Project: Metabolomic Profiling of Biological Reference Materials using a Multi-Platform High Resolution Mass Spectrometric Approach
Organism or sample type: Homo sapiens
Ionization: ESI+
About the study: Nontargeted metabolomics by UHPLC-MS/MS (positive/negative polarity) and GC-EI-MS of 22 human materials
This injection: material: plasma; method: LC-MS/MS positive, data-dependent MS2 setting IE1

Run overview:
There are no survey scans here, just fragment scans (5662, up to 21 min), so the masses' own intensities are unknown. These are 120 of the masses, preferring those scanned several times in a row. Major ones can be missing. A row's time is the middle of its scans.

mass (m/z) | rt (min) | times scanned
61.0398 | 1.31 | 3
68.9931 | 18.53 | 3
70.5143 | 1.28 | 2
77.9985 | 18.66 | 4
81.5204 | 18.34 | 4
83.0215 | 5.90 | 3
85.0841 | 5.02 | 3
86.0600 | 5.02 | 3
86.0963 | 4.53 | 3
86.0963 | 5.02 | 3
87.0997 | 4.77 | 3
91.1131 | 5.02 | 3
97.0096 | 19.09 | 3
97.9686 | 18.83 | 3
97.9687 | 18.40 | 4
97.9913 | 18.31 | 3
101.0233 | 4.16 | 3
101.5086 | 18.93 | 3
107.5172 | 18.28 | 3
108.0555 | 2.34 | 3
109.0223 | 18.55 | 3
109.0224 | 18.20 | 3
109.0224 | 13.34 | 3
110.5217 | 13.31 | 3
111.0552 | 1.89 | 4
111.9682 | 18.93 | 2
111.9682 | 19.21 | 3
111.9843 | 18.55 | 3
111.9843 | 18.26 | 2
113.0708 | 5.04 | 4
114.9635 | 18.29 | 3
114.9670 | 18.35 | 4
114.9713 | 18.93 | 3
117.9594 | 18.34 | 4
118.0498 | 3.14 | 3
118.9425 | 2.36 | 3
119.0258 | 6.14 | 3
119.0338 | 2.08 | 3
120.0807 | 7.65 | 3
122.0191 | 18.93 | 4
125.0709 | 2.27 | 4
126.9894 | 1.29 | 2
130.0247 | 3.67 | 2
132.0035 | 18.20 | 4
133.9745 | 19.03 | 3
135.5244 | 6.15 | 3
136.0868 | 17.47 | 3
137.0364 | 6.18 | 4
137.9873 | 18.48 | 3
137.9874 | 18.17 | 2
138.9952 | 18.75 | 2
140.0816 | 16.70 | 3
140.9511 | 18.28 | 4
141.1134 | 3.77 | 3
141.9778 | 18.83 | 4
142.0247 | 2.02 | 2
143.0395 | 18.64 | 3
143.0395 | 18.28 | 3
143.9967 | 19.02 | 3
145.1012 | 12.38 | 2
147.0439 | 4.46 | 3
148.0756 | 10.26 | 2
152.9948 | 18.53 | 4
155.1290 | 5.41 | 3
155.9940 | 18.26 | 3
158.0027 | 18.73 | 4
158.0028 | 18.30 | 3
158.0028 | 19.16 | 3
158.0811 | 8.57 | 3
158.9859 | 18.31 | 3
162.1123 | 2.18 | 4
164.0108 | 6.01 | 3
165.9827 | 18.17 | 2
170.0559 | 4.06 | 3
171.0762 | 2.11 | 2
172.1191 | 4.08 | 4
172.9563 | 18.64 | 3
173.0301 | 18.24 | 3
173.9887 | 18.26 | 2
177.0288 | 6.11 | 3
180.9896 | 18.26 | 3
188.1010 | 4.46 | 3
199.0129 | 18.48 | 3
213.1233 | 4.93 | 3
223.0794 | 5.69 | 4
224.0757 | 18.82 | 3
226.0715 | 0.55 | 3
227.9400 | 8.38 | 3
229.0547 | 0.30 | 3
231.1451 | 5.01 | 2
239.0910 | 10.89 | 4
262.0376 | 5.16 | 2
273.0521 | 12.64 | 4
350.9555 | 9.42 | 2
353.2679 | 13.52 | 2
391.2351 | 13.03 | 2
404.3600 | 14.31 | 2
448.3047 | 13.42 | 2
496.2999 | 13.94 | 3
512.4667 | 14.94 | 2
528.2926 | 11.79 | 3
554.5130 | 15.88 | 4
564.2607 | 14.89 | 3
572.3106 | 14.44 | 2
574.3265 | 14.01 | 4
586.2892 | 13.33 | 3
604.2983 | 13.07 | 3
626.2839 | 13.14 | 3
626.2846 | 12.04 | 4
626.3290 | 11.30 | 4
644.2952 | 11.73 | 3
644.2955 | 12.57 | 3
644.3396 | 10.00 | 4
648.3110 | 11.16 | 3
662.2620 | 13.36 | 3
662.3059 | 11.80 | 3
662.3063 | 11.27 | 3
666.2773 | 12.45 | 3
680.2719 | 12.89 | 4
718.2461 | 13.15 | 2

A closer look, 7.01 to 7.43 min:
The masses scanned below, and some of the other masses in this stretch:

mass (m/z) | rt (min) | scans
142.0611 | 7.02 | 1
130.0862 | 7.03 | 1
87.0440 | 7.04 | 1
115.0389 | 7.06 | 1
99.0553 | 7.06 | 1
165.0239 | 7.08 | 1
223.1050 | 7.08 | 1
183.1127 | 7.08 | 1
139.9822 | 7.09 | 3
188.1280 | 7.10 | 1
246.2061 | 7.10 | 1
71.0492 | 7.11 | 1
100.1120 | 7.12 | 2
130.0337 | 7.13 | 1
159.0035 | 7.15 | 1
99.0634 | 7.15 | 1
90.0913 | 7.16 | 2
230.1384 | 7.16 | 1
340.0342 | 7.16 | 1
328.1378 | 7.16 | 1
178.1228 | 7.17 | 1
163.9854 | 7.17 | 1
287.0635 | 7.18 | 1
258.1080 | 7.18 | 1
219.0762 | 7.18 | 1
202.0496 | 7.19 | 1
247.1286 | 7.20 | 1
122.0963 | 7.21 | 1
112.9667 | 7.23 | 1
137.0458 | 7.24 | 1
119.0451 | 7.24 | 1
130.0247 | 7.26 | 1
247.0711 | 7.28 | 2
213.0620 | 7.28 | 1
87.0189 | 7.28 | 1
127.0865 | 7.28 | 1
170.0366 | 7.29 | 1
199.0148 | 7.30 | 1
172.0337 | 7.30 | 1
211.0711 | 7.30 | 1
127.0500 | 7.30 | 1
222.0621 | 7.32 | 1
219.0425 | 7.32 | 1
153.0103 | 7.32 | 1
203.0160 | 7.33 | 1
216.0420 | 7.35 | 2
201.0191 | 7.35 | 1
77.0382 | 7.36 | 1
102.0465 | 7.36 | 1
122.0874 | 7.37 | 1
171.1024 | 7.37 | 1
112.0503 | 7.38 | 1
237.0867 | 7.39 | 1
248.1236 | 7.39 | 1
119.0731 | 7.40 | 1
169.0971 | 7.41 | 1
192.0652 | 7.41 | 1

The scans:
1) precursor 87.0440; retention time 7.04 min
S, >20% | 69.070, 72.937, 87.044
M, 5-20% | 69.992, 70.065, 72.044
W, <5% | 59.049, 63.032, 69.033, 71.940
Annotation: Precursor loses CO to 59.049. By mass alone: 69.033 C4H5O+, 59.049 C3H7O+.

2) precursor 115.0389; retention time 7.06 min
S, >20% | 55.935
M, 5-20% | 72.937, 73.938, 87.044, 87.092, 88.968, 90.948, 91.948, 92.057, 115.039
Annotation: Composition C5H7O3+; not identified further. A better scan would help confirm this. Much of the strong signal is not assigned to this ion.

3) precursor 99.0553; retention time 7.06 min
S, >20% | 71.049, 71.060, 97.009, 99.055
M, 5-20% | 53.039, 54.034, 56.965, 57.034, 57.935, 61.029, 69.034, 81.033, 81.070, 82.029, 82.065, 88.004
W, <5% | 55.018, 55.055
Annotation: Composition C4H7N2O+; not identified further.

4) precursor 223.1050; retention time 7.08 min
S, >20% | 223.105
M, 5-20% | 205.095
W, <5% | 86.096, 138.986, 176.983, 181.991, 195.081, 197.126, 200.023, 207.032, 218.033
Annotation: Ion formula probably C9H16N2NaO3+.

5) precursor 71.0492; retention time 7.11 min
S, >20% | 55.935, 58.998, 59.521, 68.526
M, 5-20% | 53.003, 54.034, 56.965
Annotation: Ion formula probably C4H7O+. A better scan would help confirm this.

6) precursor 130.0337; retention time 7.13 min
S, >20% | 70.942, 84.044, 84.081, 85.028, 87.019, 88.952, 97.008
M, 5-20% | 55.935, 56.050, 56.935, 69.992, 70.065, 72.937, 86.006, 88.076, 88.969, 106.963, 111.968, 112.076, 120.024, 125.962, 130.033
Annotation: By mass alone: 84.044 C4H6NO+, 70.065 C4H8N+, 56.050 C3H6N+.

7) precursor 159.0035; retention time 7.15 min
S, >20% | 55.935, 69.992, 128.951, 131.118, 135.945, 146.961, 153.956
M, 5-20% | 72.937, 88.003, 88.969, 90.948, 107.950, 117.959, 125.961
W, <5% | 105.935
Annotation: Composition C4H3N2O5+; not identified further. May be an in-source fragment. Much of the strong signal is not assigned to this ion.

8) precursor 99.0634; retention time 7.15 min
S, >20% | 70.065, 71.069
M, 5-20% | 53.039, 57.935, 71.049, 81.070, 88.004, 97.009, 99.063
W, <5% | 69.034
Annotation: Ion formula probably C5H8NO+. What was isolated is the M+1 isotope of that ion.

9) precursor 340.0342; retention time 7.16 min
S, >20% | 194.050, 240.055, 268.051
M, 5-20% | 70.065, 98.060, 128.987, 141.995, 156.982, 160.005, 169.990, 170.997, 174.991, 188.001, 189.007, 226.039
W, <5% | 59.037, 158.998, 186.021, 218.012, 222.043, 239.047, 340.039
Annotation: Reads as iron adduct ion (FeC12H16N2O6+).

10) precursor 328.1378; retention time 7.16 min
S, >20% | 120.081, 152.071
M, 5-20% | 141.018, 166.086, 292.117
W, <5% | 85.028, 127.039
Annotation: Ion formula probably C15H22NO7+.
Assigned peaks: 292.117: C15H18NO5+ loss of 2 H2O | 166.086: C9H12NO2+ loss of C6H10O5 | 152.071: C8H10NO2+ loss of C7H12O5 | 141.018: C6H5O4+ loss of C9H17NO3 | 127.039: C6H7O3+ | 120.081: C8H10N+ | 85.028: C4H5O2+

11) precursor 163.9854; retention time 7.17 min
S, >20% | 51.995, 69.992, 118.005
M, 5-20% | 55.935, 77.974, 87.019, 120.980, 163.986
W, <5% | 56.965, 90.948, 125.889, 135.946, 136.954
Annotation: Precursor loses HNCO to 120.980. Candidate ion formulas, none certain: C3H3ClN3O3+ 0.61. Top candidate: [M+H]+ of C3H2ClN3O3. Assuming C3H3ClN3O3+: fragment formulas: 120.980 C2H2ClN2O2+, 87.019 C2H3N2O2+, 77.974 CHClNO+, 69.992 C2NO2+.

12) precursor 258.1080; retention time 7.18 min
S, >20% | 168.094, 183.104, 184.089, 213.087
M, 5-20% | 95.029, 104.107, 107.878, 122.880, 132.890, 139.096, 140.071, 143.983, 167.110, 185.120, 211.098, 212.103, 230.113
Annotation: Precursor loses CH3NO to 213.087, CH2O2 to 212.103. By mass alone: 104.107 C5H14NO+.

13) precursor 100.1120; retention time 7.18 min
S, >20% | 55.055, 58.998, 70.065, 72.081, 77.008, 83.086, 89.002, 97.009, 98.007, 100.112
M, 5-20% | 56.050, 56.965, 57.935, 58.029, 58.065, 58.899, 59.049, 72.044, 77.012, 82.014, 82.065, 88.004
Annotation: C6H14N+; most likely C6H13N as [M+H]+. No structure assigned.

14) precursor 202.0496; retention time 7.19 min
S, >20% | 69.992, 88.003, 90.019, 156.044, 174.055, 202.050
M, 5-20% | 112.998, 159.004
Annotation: Composition C11H8NO3+; not identified further.
Assigned peaks: 202.050: C11H8NO3+ (precursor) | 174.055: C10H8NO2+ loss of CO | 156.044: C10H6NO+ loss of CH2O2 | 88.003: C2H2NO3+ loss of C9H6 | 69.992: C2NO2+ loss of C9H8O

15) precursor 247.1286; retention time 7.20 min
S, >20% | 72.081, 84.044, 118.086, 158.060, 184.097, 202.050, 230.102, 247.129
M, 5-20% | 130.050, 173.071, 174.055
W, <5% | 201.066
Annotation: Tentatively gamma-glutamylvaline, CC(C)C(NC(=O)CCC(N)C(=O)O)C(=O)O (C10H18N2O5, [M+H]+). Class: Carboxylic acids and derivatives.
Assigned peaks: 247.129: C10H19N2O5+ (precursor) | 230.102: C10H16NO5+ loss of NH3 | 184.097: C9H14NO3+ loss of CH5NO2 | 158.060: C10H8NO+ | 130.050: C5H8NO3+ loss of C5H11NO2 | 118.086: C5H12NO2+ loss of C5H7NO3 | 84.044: C4H6NO+ loss of C6H13NO4 | 72.081: C4H10N+ loss of C6H9NO5
Structure candidates for C10H18N2O5 [M+H]+, most likely first: gamma-glutamylvaline, CC(C)C(NC(=O)CCC(N)C(=O)O)C(=O)O 68% | 2-amino-5-[[(1S)-1-carboxybutyl]amino]-5-oxopentanoic acid, CCCC(NC(=O)CCC(N)C(=O)O)C(=O)O 4% | not listed 28%

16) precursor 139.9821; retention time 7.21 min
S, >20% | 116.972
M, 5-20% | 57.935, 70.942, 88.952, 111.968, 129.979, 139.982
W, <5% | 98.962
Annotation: Likely inorganic or metal-containing ion.

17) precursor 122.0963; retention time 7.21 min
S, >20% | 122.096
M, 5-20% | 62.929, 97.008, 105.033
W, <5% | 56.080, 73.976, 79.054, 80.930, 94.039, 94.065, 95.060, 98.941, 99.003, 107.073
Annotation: Composition C8H12N+; not identified further. A better scan would help confirm this.

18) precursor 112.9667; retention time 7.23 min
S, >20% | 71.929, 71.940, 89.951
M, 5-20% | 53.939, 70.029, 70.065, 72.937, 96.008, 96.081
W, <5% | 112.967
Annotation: Unassigned.

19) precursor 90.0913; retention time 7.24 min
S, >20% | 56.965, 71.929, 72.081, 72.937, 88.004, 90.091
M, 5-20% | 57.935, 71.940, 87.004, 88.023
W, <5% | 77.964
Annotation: Tentatively Dimethylethanolamine, CN(C)CCO or a related isomer (C4H11NO, [M+H]+). Much of the strong signal is not assigned to this ion.

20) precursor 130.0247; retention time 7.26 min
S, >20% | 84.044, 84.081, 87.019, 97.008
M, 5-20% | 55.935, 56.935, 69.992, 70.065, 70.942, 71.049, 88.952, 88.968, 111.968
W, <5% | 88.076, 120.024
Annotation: C3H4N3O3+; most likely C3H3N3O3 as [M+H]+. No structure assigned. Class: Triazines.
Assigned peaks: 87.019: C2H3N2O2+ loss of HNCO | 69.992: C2NO2+ loss of CH4N2O
Structure candidates for C3H3N3O3 [M+H]+, most likely first: Cyanuric acid, Oc1nc(O)nc(O)n1 42% | not listed 58%

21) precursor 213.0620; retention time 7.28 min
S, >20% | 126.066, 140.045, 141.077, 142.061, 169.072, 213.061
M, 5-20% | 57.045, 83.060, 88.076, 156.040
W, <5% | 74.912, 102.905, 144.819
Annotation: C7H9N4O4+; most likely C7H8N4O4 as [M+H]+. No structure assigned.
Assigned peaks: 213.061: C7H9N4O4+ (precursor) | 169.072: C6H9N4O2+ loss of CO2 | 156.040: C5H6N3O3+ loss of C2H3NO | 142.061: C5H8N3O2+ loss of C2HNO2 | 141.077: C5H9N4O+ loss of C2O3 | 140.045: C5H6N3O2+ loss of C2H3NO2 | 126.066: C5H8N3O+ loss of C2HNO3 | 83.060: C4H7N2+ loss of C3H2N2O4 | 57.045: C2H5N2+ loss of C5H4N2O4

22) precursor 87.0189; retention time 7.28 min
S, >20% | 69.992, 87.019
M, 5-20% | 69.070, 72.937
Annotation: Composition C2H3N2O2+; not identified further. May be an in-source fragment.
Assigned peaks: 87.019: C2H3N2O2+ (precursor) | 69.992: C2NO2+ loss of NH3

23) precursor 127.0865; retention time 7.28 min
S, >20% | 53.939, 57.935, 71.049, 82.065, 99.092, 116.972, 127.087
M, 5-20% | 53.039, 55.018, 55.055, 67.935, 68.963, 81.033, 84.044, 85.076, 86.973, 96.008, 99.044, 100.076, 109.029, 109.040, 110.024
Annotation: Composition C6H11N2O+; not identified further.
Assigned peaks: 127.087: C6H11N2O+ (precursor) | 100.076: C5H10NO+ loss of HCN | 99.092: C5H11N2+ loss of CO | 85.076: C4H9N2+ loss of C2H2O | 84.044: C4H6NO+ loss of C2H5N | 82.065: C5H8N+ loss of CH3NO | 81.033: C5H5O+ loss of CH6N2 | 71.049: C4H7O+ loss of C2H4N2 | 55.055: C4H7+ loss of C2H4N2O | 55.018: C3H3O+ loss of C3H8N2 | 53.039: C4H5+ loss of C2H6N2O

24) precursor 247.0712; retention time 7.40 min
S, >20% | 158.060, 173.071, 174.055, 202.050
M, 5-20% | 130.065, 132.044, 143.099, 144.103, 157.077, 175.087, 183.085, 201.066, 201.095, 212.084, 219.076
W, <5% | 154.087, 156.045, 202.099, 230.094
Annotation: C12H11N2O4+; most likely C12H10N2O4 as [M+H]+. No structure assigned.
Assigned peaks: 219.076: C11H11N2O3+ loss of CO | 202.050: C11H8NO3+ loss of CH3NO | 201.066: C11H9N2O2+ loss of CH2O2 | 175.087: C10H11N2O+ loss of C2O3 | 174.055: C10H8NO2+ loss of C2H3NO2 | 173.071: C10H9N2O+ loss of C2H2O3 | 158.060: C10H8NO+ loss of C2H3NO3 | 157.077: C10H9N2+ loss of C2H2O4 | 156.045: C10H6NO+ loss of C2H5NO3 | 132.044: C8H6NO+ loss of C4H5NO3 | 130.065: C9H8N+ loss of C3H3NO4
Structure candidates for C12H10N2O4 [M+H]+, most likely first: O=C1NC2(C(=O)O)CCC(=O)N2c2ccccc21 15% | not listed 85%

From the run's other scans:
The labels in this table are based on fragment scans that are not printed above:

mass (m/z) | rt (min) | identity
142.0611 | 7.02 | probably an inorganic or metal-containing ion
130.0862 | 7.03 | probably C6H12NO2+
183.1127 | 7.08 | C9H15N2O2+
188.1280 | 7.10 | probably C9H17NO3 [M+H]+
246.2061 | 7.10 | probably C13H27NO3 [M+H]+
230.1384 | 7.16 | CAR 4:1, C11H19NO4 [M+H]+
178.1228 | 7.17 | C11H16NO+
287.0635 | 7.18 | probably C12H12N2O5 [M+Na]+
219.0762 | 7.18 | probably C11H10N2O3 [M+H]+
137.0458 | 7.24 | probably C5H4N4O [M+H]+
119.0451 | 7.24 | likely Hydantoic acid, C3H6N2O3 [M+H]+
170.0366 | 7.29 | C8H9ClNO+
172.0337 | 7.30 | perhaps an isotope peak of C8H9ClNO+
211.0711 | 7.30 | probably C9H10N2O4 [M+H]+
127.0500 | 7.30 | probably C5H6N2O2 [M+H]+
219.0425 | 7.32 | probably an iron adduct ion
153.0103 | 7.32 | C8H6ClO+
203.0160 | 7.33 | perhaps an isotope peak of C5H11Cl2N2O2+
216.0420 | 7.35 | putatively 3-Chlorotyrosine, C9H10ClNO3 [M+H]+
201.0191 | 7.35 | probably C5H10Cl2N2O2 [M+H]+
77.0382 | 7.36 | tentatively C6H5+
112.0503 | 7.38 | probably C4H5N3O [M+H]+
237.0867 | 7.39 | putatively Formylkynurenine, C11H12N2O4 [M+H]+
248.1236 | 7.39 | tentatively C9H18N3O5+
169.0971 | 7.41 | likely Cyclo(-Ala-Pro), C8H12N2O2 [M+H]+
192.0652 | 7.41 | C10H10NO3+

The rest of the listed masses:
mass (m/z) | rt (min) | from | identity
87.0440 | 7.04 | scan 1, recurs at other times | unassigned (perhaps background, or a peak's tail)
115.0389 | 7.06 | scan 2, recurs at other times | probably C5H7O3+ (the spectrum may be mixed) (perhaps background, or a peak's tail)
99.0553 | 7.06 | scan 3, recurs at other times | probably C4H7N2O+ (perhaps background, or a peak's tail)
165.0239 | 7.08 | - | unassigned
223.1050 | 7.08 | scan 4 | tentatively C9H16N2NaO3+
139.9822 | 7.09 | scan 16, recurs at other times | probably an inorganic or metal-containing ion (perhaps background, or a peak's tail)
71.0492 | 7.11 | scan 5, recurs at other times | tentatively C4H7O+ (perhaps background, or a peak's tail)
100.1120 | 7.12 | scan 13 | probably C6H13N [M+H]+
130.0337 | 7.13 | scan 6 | unassigned
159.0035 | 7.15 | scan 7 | probably C4H3N2O5+ (the spectrum may be mixed)
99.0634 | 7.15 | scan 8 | perhaps an isotope peak of C5H8NO+
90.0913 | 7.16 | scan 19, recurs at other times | tentatively Dimethylethanolamine or an isomer, C4H11NO [M+H]+ (the spectrum may be mixed) (perhaps background, or a peak's tail)
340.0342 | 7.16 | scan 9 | probably an iron adduct ion
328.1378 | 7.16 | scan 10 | tentatively C15H22NO7+
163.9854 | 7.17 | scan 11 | unassigned
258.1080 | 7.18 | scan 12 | unassigned
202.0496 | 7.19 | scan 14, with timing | probably [M+H-NH3]+ of the molecule that gives 219.0762 (C11H10N2O3)
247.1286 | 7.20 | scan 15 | tentatively gamma-glutamylvaline, C10H18N2O5 [M+H]+
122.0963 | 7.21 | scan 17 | probably C8H12N+
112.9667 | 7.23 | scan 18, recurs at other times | unassigned (perhaps background, or a peak's tail)
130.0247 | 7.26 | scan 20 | probably C3H3N3O3 [M+H]+
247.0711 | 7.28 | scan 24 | probably C12H10N2O4 [M+H]+
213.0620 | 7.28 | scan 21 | probably C7H8N4O4 [M+H]+
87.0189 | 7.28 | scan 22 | C2H3N2O2+
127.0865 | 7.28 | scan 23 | C6H11N2O+
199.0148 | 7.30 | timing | probably [M+H-NH3]+ of the molecule that gives 216.0420 (putatively 3-Chlorotyrosine)
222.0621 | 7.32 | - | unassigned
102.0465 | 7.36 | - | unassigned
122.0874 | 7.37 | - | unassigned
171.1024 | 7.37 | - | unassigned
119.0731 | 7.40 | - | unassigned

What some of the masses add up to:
- At 7.18 min, 2 masses probably come from one molecule, C11H10N2O3: 219.0762 [M+H]+ and 202.0496 [M+H-NH3]+.
- At 7.35 min, 2 masses probably come from one molecule, putatively 3-Chlorotyrosine (C9H10ClNO3): 216.0420 [M+H]+ and 199.0148 [M+H-NH3]+.